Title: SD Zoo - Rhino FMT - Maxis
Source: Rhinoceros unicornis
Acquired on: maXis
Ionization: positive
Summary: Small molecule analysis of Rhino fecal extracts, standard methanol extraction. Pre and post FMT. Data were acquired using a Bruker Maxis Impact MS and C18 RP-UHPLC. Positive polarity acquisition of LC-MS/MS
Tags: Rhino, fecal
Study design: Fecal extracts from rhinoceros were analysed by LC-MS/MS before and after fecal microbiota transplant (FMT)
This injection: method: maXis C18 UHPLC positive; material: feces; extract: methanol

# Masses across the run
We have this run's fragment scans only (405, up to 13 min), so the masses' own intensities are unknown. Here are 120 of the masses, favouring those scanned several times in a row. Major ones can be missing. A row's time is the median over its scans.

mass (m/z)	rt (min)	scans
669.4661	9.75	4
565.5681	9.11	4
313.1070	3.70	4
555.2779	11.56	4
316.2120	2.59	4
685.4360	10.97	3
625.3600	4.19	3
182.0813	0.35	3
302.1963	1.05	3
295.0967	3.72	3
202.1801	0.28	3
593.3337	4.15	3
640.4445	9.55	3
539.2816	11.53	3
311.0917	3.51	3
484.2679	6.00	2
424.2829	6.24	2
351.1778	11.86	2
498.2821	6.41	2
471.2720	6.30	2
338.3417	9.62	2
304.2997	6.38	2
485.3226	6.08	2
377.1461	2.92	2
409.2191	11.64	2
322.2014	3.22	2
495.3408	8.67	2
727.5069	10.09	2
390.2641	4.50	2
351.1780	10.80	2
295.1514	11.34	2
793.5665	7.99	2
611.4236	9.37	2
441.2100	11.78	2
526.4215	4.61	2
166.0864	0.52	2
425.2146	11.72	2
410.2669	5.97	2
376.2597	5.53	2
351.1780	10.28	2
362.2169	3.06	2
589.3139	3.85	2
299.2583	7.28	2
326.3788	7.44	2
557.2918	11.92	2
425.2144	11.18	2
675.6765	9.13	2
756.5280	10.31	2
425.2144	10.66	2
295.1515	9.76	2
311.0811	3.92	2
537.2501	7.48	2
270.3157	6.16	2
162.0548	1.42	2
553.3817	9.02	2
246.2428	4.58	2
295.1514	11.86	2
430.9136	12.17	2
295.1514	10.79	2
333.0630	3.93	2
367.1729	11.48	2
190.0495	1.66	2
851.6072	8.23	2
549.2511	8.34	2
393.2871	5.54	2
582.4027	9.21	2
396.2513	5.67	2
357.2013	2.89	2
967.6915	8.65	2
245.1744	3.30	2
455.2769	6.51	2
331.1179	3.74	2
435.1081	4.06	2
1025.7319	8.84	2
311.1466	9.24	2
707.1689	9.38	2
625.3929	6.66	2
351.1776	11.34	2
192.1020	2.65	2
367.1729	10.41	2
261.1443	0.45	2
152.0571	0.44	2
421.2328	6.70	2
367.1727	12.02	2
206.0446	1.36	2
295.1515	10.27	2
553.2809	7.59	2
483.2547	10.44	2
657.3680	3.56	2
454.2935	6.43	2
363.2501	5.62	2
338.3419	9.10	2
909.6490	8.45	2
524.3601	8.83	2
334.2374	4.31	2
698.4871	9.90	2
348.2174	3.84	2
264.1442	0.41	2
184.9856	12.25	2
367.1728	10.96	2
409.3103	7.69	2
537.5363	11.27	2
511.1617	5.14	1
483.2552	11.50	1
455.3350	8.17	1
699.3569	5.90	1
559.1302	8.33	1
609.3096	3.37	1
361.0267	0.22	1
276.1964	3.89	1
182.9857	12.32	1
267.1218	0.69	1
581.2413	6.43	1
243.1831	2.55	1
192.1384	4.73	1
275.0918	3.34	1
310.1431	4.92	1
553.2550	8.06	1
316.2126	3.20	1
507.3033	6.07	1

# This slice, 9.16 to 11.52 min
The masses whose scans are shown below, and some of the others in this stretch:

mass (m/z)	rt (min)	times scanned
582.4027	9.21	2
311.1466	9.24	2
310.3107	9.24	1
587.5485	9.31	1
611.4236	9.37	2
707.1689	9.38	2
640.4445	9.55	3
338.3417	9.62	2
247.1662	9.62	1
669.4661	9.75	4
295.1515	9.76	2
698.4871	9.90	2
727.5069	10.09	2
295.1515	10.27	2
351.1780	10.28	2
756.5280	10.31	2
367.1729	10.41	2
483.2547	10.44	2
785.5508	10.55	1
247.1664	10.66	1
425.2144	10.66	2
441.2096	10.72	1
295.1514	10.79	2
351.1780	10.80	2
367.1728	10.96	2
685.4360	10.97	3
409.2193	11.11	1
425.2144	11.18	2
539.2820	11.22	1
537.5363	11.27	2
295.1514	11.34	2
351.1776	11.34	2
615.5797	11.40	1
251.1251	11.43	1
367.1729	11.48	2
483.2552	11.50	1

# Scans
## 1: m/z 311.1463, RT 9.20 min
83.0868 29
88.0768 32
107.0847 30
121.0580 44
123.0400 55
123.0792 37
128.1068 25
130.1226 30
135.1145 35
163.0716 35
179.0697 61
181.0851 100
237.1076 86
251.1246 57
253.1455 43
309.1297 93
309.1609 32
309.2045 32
Best ion formula, uncertain: C14H24NaO6+. A better scan would help confirm this.

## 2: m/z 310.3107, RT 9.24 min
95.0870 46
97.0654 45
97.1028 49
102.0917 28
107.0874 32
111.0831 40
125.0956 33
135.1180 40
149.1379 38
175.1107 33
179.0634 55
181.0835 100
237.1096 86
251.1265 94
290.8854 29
Best ion formula, uncertain: C20H40NO+. May be an in-source fragment. Some main peaks are unassigned, so the spectrum may be mixed.

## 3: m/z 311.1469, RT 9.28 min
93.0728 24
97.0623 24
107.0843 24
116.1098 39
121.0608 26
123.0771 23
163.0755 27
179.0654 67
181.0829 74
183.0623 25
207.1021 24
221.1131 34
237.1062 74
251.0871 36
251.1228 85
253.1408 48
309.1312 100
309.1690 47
Best ion formula, uncertain: C14H24NaO6+. The call may need more than this one scan.

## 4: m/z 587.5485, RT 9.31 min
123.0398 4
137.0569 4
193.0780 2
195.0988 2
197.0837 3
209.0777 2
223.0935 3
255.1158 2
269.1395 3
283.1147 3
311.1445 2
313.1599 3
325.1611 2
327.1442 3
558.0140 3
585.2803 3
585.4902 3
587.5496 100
Best ion formula, uncertain: C36H72N2NaO2+. This ion alone may not settle the call.

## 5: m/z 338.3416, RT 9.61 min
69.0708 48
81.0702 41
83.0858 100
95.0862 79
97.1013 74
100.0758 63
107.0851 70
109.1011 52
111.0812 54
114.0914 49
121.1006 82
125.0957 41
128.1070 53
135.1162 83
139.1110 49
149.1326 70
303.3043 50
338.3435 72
C22H44NO+; most likely C22H43NO as [M+H]+. No structure assigned.
Peak formulas, by exact mass: 338.3435: C22H44NO+ (precursor); 303.3043: C22H39+; 149.1326: C11H17+; 135.1162: C10H15+; 128.1070: C7H14NO+; 125.0957: C8H13O+; 121.1006: C9H13+; 114.0914: C6H12NO+; 111.0812: C7H11O+; 109.1011: C8H13+; 107.0851: C8H11+; 100.0758: C5H10NO+; 97.1013: C7H13+; 95.0862: C7H11+; 83.0858: C6H11+; 81.0702: C6H9+; 69.0708: C5H9+

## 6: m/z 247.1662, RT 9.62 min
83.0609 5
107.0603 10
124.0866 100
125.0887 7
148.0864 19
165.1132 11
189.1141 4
Best ion formula, uncertain: C12H19N6+.
Peak formulas, by exact mass: 189.1141: C10H13N4+; 165.1132: C8H13N4+; 148.0864: C8H10N3+; 124.0866: C6H10N3+; 107.0603: C6H7N2+; 83.0609: C4H7N2+

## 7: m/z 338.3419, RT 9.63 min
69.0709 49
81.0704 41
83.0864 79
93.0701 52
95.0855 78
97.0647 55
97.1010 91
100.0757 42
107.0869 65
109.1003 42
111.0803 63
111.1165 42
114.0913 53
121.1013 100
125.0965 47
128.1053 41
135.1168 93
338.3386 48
C22H44NO+; most likely C22H43NO as [M+H]+. No structure assigned.
Peak formulas, by exact mass: 338.3386: C22H44NO+ (precursor); 135.1168: C10H15+; 125.0965: C8H13O+; 121.1013: C9H13+; 114.0913: C6H12NO+; 111.1165: C8H15+; 111.0803: C7H11O+; 100.0757: C5H10NO+; 97.1010: C7H13+; 97.0647: C6H9O+; 95.0855: C7H11+; 93.0701: C7H9+; 83.0864: C6H11+; 81.0704: C6H9+; 69.0709: C5H9+

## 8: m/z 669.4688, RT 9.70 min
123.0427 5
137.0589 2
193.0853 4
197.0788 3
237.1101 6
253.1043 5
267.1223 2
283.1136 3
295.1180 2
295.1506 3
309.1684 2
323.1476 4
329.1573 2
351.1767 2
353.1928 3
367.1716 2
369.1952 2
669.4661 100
Formula candidates: C39H66NaO7+ 0.20.

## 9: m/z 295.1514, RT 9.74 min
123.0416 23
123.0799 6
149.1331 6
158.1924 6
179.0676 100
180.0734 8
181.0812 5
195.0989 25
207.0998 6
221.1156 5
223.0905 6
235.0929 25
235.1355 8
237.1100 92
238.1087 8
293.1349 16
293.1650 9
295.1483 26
Best ion formula, uncertain: C14H24NaO5+.
Possible structures for C14H24O5 [M+Na]+ (probability): 1,2-bis[(4S)-2,2-dimethyl-1,3-dioxolan-4-yl]but-3-en-2-ol, C=CC(O)(CC1COC(C)(C)O1)C1COC(C)(C)O1 0.16; something else 0.84
Peak formulas, by exact mass: 237.1100: C11H18NaO4+; 221.1156: C11H18NaO3+; 207.0998: C10H16NaO3+; 195.0989: C9H16NaO3+; 179.0676: C8H12NaO3+; 149.1331: C11H17+; 123.0799: C8H11O+; 123.0416: C5H8NaO2+

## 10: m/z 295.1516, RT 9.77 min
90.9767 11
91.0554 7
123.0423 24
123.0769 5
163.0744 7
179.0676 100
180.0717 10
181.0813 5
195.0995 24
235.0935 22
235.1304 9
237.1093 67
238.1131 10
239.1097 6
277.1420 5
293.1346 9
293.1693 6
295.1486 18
Best ion formula, uncertain: C14H24NaO5+.
Possible structures for C14H24O5 [M+Na]+ (probability): 1,2-bis[(4S)-2,2-dimethyl-1,3-dioxolan-4-yl]but-3-en-2-ol, C=CC(O)(CC1COC(C)(C)O1)C1COC(C)(C)O1 0.16; something else 0.84
Peak formulas, by exact mass: 277.1420: C14H22NaO4+; 237.1093: C11H18NaO4+; 235.1304: C12H20NaO3+; 235.0935: C11H16NaO4+; 195.0995: C9H16NaO3+; 179.0676: C8H12NaO3+; 123.0423: C5H8NaO2+

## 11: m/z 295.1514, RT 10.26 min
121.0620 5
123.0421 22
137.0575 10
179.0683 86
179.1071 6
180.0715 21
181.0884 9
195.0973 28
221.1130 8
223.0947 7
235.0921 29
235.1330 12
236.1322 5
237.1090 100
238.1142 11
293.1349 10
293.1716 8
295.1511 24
Best ion formula, uncertain: C14H24NaO5+.
Possible structures for C14H24O5 [M+Na]+ (probability): 1,2-bis[(4S)-2,2-dimethyl-1,3-dioxolan-4-yl]but-3-en-2-ol, C=CC(O)(CC1COC(C)(C)O1)C1COC(C)(C)O1 0.16; something else 0.84
Peak formulas, by exact mass: 295.1511: C14H24NaO5+ (precursor); 237.1090: C11H18NaO4+; 235.1330: C14H19O3+; 223.0947: C10H16NaO4+; 179.1071: C11H15O2+; 179.0683: C8H12NaO3+; 137.0575: C6H10NaO2+; 123.0421: C5H8NaO2+; 121.0620: C6H10NaO+

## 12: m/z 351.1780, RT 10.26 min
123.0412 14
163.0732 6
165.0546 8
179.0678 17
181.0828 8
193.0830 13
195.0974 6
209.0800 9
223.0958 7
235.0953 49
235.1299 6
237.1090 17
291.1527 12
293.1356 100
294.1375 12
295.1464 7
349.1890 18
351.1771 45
C17H28NaO6+; most likely C17H28O6 as [M+Na]+. No structure assigned.
Peak formulas, by exact mass: 351.1771: C17H28NaO6+ (precursor); 293.1356: C14H22NaO5+; 237.1090: C11H18NaO4+; 235.1299: C12H20NaO3+; 235.0953: C11H16NaO4+; 193.0830: C9H14NaO3+; 179.0678: C8H12NaO3+; 165.0546: C9H9O3+; 163.0732: C8H12NaO2+; 123.0412: C5H8NaO2+

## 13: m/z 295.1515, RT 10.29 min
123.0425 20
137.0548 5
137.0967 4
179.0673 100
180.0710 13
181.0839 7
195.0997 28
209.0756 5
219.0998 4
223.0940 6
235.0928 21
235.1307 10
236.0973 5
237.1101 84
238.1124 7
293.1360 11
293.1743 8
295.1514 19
Best ion formula, uncertain: C14H24NaO5+.
Possible structures for C14H24O5 [M+Na]+ (probability): 1,2-bis[(4S)-2,2-dimethyl-1,3-dioxolan-4-yl]but-3-en-2-ol, C=CC(O)(CC1COC(C)(C)O1)C1COC(C)(C)O1 0.16; something else 0.84
Peak formulas, by exact mass: 295.1514: C14H24NaO5+ (precursor); 237.1101: C11H18NaO4+; 235.1307: C12H20NaO3+; 223.0940: C10H16NaO4+; 195.0997: C9H16NaO3+; 181.0839: C8H14NaO3+; 179.0673: C8H12NaO3+; 123.0425: C5H8NaO2+

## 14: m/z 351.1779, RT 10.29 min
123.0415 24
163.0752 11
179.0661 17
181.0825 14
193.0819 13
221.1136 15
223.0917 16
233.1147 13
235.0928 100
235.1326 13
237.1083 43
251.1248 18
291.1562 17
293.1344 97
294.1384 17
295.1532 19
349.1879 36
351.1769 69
Best ion formula, uncertain: C17H28NaO6+. A better scan would help confirm this.

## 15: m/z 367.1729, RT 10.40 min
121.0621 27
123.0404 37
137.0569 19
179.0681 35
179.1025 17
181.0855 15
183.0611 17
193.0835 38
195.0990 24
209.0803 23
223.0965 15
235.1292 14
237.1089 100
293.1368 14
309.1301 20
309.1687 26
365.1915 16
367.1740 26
C17H28NaO7+; most likely C17H28O7 as [M+Na]+. No structure assigned. A better scan would help confirm this.
Peak formulas, by exact mass: 367.1740: C17H28NaO7+ (precursor); 309.1301: C14H22NaO6+; 293.1368: C14H22NaO5+; 237.1089: C11H18NaO4+; 223.0965: C12H15O4+; 209.0803: C11H13O4+; 195.0990: C9H16NaO3+; 193.0835: C9H14NaO3+; 181.0855: C10H13O3+; 179.0681: C8H12NaO3+; 137.0569: C6H10NaO2+; 121.0621: C6H10NaO+

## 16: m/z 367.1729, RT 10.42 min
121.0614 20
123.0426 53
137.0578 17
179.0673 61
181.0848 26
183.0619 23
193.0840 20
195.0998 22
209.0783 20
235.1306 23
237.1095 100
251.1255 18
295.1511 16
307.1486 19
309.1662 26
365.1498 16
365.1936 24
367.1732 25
C17H28NaO7+; most likely C17H28O7 as [M+Na]+. No structure assigned. A better scan would help confirm this.
Peak formulas, by exact mass: 367.1732: C17H28NaO7+ (precursor); 309.1662: C15H26NaO5+; 295.1511: C14H24NaO5+; 251.1255: C12H20NaO4+; 237.1095: C11H18NaO4+; 235.1306: C12H20NaO3+; 209.0783: C9H14NaO4+; 195.0998: C9H16NaO3+; 193.0840: C9H14NaO3+; 181.0848: C8H14NaO3+; 179.0673: C8H12NaO3+; 137.0578: C6H10NaO2+; 123.0426: C5H8NaO2+

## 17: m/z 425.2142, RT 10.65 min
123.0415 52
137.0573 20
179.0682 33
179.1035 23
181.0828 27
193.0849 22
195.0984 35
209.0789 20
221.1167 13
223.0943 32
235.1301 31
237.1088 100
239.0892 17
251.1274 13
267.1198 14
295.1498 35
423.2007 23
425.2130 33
C20H34NaO8+; most likely C20H34O8 as [M+Na]+. No structure assigned.
Peak formulas, by exact mass: 425.2130: C20H34NaO8+ (precursor); 267.1198: C12H20NaO5+; 251.1274: C14H19O4+; 239.0892: C10H16NaO5+; 235.1301: C12H20NaO3+; 223.0943: C10H16NaO4+; 221.1167: C13H17O3+; 209.0789: C9H14NaO4+; 195.0984: C9H16NaO3+; 193.0849: C9H14NaO3+; 179.0682: C8H12NaO3+; 137.0573: C6H10NaO2+; 123.0415: C5H8NaO2+

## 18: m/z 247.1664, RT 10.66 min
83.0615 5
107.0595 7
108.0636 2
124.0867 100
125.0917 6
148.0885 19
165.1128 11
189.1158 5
Best ion formula, uncertain: C12H19N6+. The call may need more than this one scan.
Peak formulas, by exact mass: 124.0867: C6H10N3+; 83.0615: C4H7N2+

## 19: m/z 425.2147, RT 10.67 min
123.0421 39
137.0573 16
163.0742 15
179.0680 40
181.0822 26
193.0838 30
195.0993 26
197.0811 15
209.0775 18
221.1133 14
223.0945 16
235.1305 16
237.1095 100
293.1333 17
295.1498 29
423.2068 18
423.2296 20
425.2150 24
C20H34NaO8+; most likely C20H34O8 as [M+Na]+. No structure assigned.
Peak formulas, by exact mass: 425.2150: C20H34NaO8+ (precursor); 237.1095: C11H18NaO4+; 235.1305: C12H20NaO3+; 223.0945: C10H16NaO4+; 197.0811: C10H13O4+; 195.0993: C9H16NaO3+; 193.0838: C9H14NaO3+; 179.0680: C8H12NaO3+; 163.0742: C8H12NaO2+; 137.0573: C6H10NaO2+; 123.0421: C5H8NaO2+

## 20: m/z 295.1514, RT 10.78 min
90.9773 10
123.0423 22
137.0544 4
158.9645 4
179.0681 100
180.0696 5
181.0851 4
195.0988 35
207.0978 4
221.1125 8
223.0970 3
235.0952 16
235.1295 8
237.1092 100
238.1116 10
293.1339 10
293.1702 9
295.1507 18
Best ion formula, uncertain: C14H24NaO5+.
Possible structures for C14H24O5 [M+Na]+ (probability): 1,2-bis[(4S)-2,2-dimethyl-1,3-dioxolan-4-yl]but-3-en-2-ol, C=CC(O)(CC1COC(C)(C)O1)C1COC(C)(C)O1 0.16; something else 0.84
Peak formulas, by exact mass: 295.1507: C14H24NaO5+ (precursor); 237.1092: C11H18NaO4+; 235.0952: C11H16NaO4+; 195.0988: C9H16NaO3+; 179.0681: C8H12NaO3+; 123.0423: C5H8NaO2+

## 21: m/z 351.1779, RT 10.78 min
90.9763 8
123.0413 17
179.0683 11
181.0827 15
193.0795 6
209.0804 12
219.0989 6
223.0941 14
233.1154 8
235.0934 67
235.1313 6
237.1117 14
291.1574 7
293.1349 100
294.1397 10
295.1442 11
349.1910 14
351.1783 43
C17H28NaO6+; most likely C17H28O6 as [M+Na]+. No structure assigned.
Peak formulas, by exact mass: 351.1783: C17H28NaO6+ (precursor); 293.1349: C14H22NaO5+; 291.1574: C15H24NaO4+; 237.1117: C13H17O4+; 235.1313: C12H20NaO3+; 235.0934: C11H16NaO4+; 233.1154: C12H18NaO3+; 223.0941: C10H16NaO4+; 219.0989: C11H16NaO3+; 209.0804: C11H13O4+; 179.0683: C8H12NaO3+; 123.0413: C5H8NaO2+

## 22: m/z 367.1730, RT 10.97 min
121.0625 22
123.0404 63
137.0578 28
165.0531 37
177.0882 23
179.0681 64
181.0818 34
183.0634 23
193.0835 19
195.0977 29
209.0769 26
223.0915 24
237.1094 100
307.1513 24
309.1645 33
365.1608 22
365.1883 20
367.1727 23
C17H28NaO7+; most likely C17H28O7 as [M+Na]+. No structure assigned. A better scan would help confirm this.
Peak formulas, by exact mass: 367.1727: C17H28NaO7+ (precursor); 307.1513: C15H24NaO5+; 237.1094: C11H18NaO4+; 193.0835: C9H14NaO3+; 183.0634: C7H12NaO4+; 179.0681: C8H12NaO3+; 177.0882: C9H14NaO2+; 165.0531: C7H10NaO3+; 137.0578: C6H10NaO2+; 121.0625: C6H10NaO+

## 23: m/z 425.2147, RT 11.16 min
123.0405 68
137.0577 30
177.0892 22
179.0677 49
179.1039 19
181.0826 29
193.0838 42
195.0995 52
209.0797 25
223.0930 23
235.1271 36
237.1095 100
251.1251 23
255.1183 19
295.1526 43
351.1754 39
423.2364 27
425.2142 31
C20H34NaO8+; most likely C20H34O8 as [M+Na]+. No structure assigned.
Peak formulas, by exact mass: 425.2142: C20H34NaO8+ (precursor); 295.1526: C14H24NaO5+; 251.1251: C12H20NaO4+; 237.1095: C11H18NaO4+; 209.0797: C9H14NaO4+; 195.0995: C9H16NaO3+; 193.0838: C9H14NaO3+; 179.1039: C9H16NaO2+; 179.0677: C8H12NaO3+; 177.0892: C9H14NaO2+; 137.0577: C6H10NaO2+

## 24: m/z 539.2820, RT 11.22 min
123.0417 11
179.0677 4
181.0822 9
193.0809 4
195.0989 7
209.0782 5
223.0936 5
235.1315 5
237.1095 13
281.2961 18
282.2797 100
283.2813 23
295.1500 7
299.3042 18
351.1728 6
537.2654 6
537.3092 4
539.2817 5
Not annotated.

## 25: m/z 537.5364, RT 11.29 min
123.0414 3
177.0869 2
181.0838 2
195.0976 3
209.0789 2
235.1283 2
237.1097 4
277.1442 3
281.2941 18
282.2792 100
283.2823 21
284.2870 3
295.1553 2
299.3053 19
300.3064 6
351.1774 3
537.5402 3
C34H69N2O2+; most likely C34H68N2O2 as [M+H]+. No structure assigned. A better scan would help confirm this.
Possible structures for C34H68N2O2 [M+H]+ (probability): N-[2-(hexadecanoylamino)ethyl]hexadecanamide, CCCCCCCCCCCCCCCC(=O)NCCNC(=O)CCCCCCCCCCCCCCC 0.44; something else 0.56
Peak formulas, by exact mass: 537.5402: C34H69N2O2+ (precursor); 299.3053: C18H39N2O+; 282.2792: C18H36NO+

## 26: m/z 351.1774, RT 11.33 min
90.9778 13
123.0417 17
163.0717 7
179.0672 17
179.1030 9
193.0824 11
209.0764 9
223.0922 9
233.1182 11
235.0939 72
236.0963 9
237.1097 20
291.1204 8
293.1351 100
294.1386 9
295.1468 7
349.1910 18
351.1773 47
C17H28NaO6+; most likely C17H28O6 as [M+Na]+. No structure assigned.
Peak formulas, by exact mass: 351.1773: C17H28NaO6+ (precursor); 293.1351: C14H22NaO5+; 291.1204: C14H20NaO5+; 237.1097: C11H18NaO4+; 235.0939: C11H16NaO4+; 233.1182: C14H17O3+; 123.0417: C5H8NaO2+

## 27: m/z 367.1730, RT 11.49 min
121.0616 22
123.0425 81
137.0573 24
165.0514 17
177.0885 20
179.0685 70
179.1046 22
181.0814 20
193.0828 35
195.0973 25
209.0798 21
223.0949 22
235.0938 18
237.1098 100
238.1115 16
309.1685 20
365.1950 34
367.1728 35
C17H28NaO7+; most likely C17H28O7 as [M+Na]+. No structure assigned. A better scan would help confirm this.
Peak formulas, by exact mass: 367.1728: C17H28NaO7+ (precursor); 309.1685: C15H26NaO5+; 237.1098: C11H18NaO4+; 235.0938: C11H16NaO4+; 223.0949: C10H16NaO4+; 209.0798: C9H14NaO4+; 193.0828: C9H14NaO3+; 179.1046: C9H16NaO2+; 179.0685: C8H12NaO3+; 177.0885: C9H14NaO2+; 137.0573: C6H10NaO2+; 123.0425: C5H8NaO2+

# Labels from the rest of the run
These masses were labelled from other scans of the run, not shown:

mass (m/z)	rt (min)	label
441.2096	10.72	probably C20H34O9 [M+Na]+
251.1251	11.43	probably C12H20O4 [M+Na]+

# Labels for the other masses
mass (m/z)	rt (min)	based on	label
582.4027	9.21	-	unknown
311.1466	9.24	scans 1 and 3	tentatively C14H24NaO6+
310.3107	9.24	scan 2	tentatively C20H40NO+ (the spectrum may be mixed)
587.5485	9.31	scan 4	tentatively C36H72N2NaO2+
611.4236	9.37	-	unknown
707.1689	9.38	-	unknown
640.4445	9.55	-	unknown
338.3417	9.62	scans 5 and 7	probably C22H43NO [M+H]+
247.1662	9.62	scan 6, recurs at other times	tentatively C12H19N6+ (perhaps background, or a peak's tail)
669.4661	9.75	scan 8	unknown
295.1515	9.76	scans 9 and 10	tentatively C14H24NaO5+
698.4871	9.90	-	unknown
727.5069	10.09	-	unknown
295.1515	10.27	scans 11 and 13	tentatively C14H24NaO5+
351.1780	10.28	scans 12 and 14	probably C17H28O6 [M+Na]+
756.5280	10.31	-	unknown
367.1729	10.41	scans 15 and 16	probably C17H28O7 [M+Na]+
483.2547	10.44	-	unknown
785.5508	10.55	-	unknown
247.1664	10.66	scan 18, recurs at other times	tentatively C12H19N6+ (perhaps background, or a peak's tail)
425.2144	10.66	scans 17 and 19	probably C20H34O8 [M+Na]+
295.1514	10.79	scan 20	tentatively C14H24NaO5+
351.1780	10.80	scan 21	probably C17H28O6 [M+Na]+
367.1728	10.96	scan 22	probably C17H28O7 [M+Na]+
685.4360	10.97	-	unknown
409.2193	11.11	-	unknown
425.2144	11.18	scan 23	probably C20H34O8 [M+Na]+
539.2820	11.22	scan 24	unknown
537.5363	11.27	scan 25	probably C34H68N2O2 [M+H]+
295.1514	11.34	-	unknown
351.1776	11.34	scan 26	probably C17H28O6 [M+Na]+
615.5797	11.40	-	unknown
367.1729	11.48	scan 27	probably C17H28O7 [M+Na]+
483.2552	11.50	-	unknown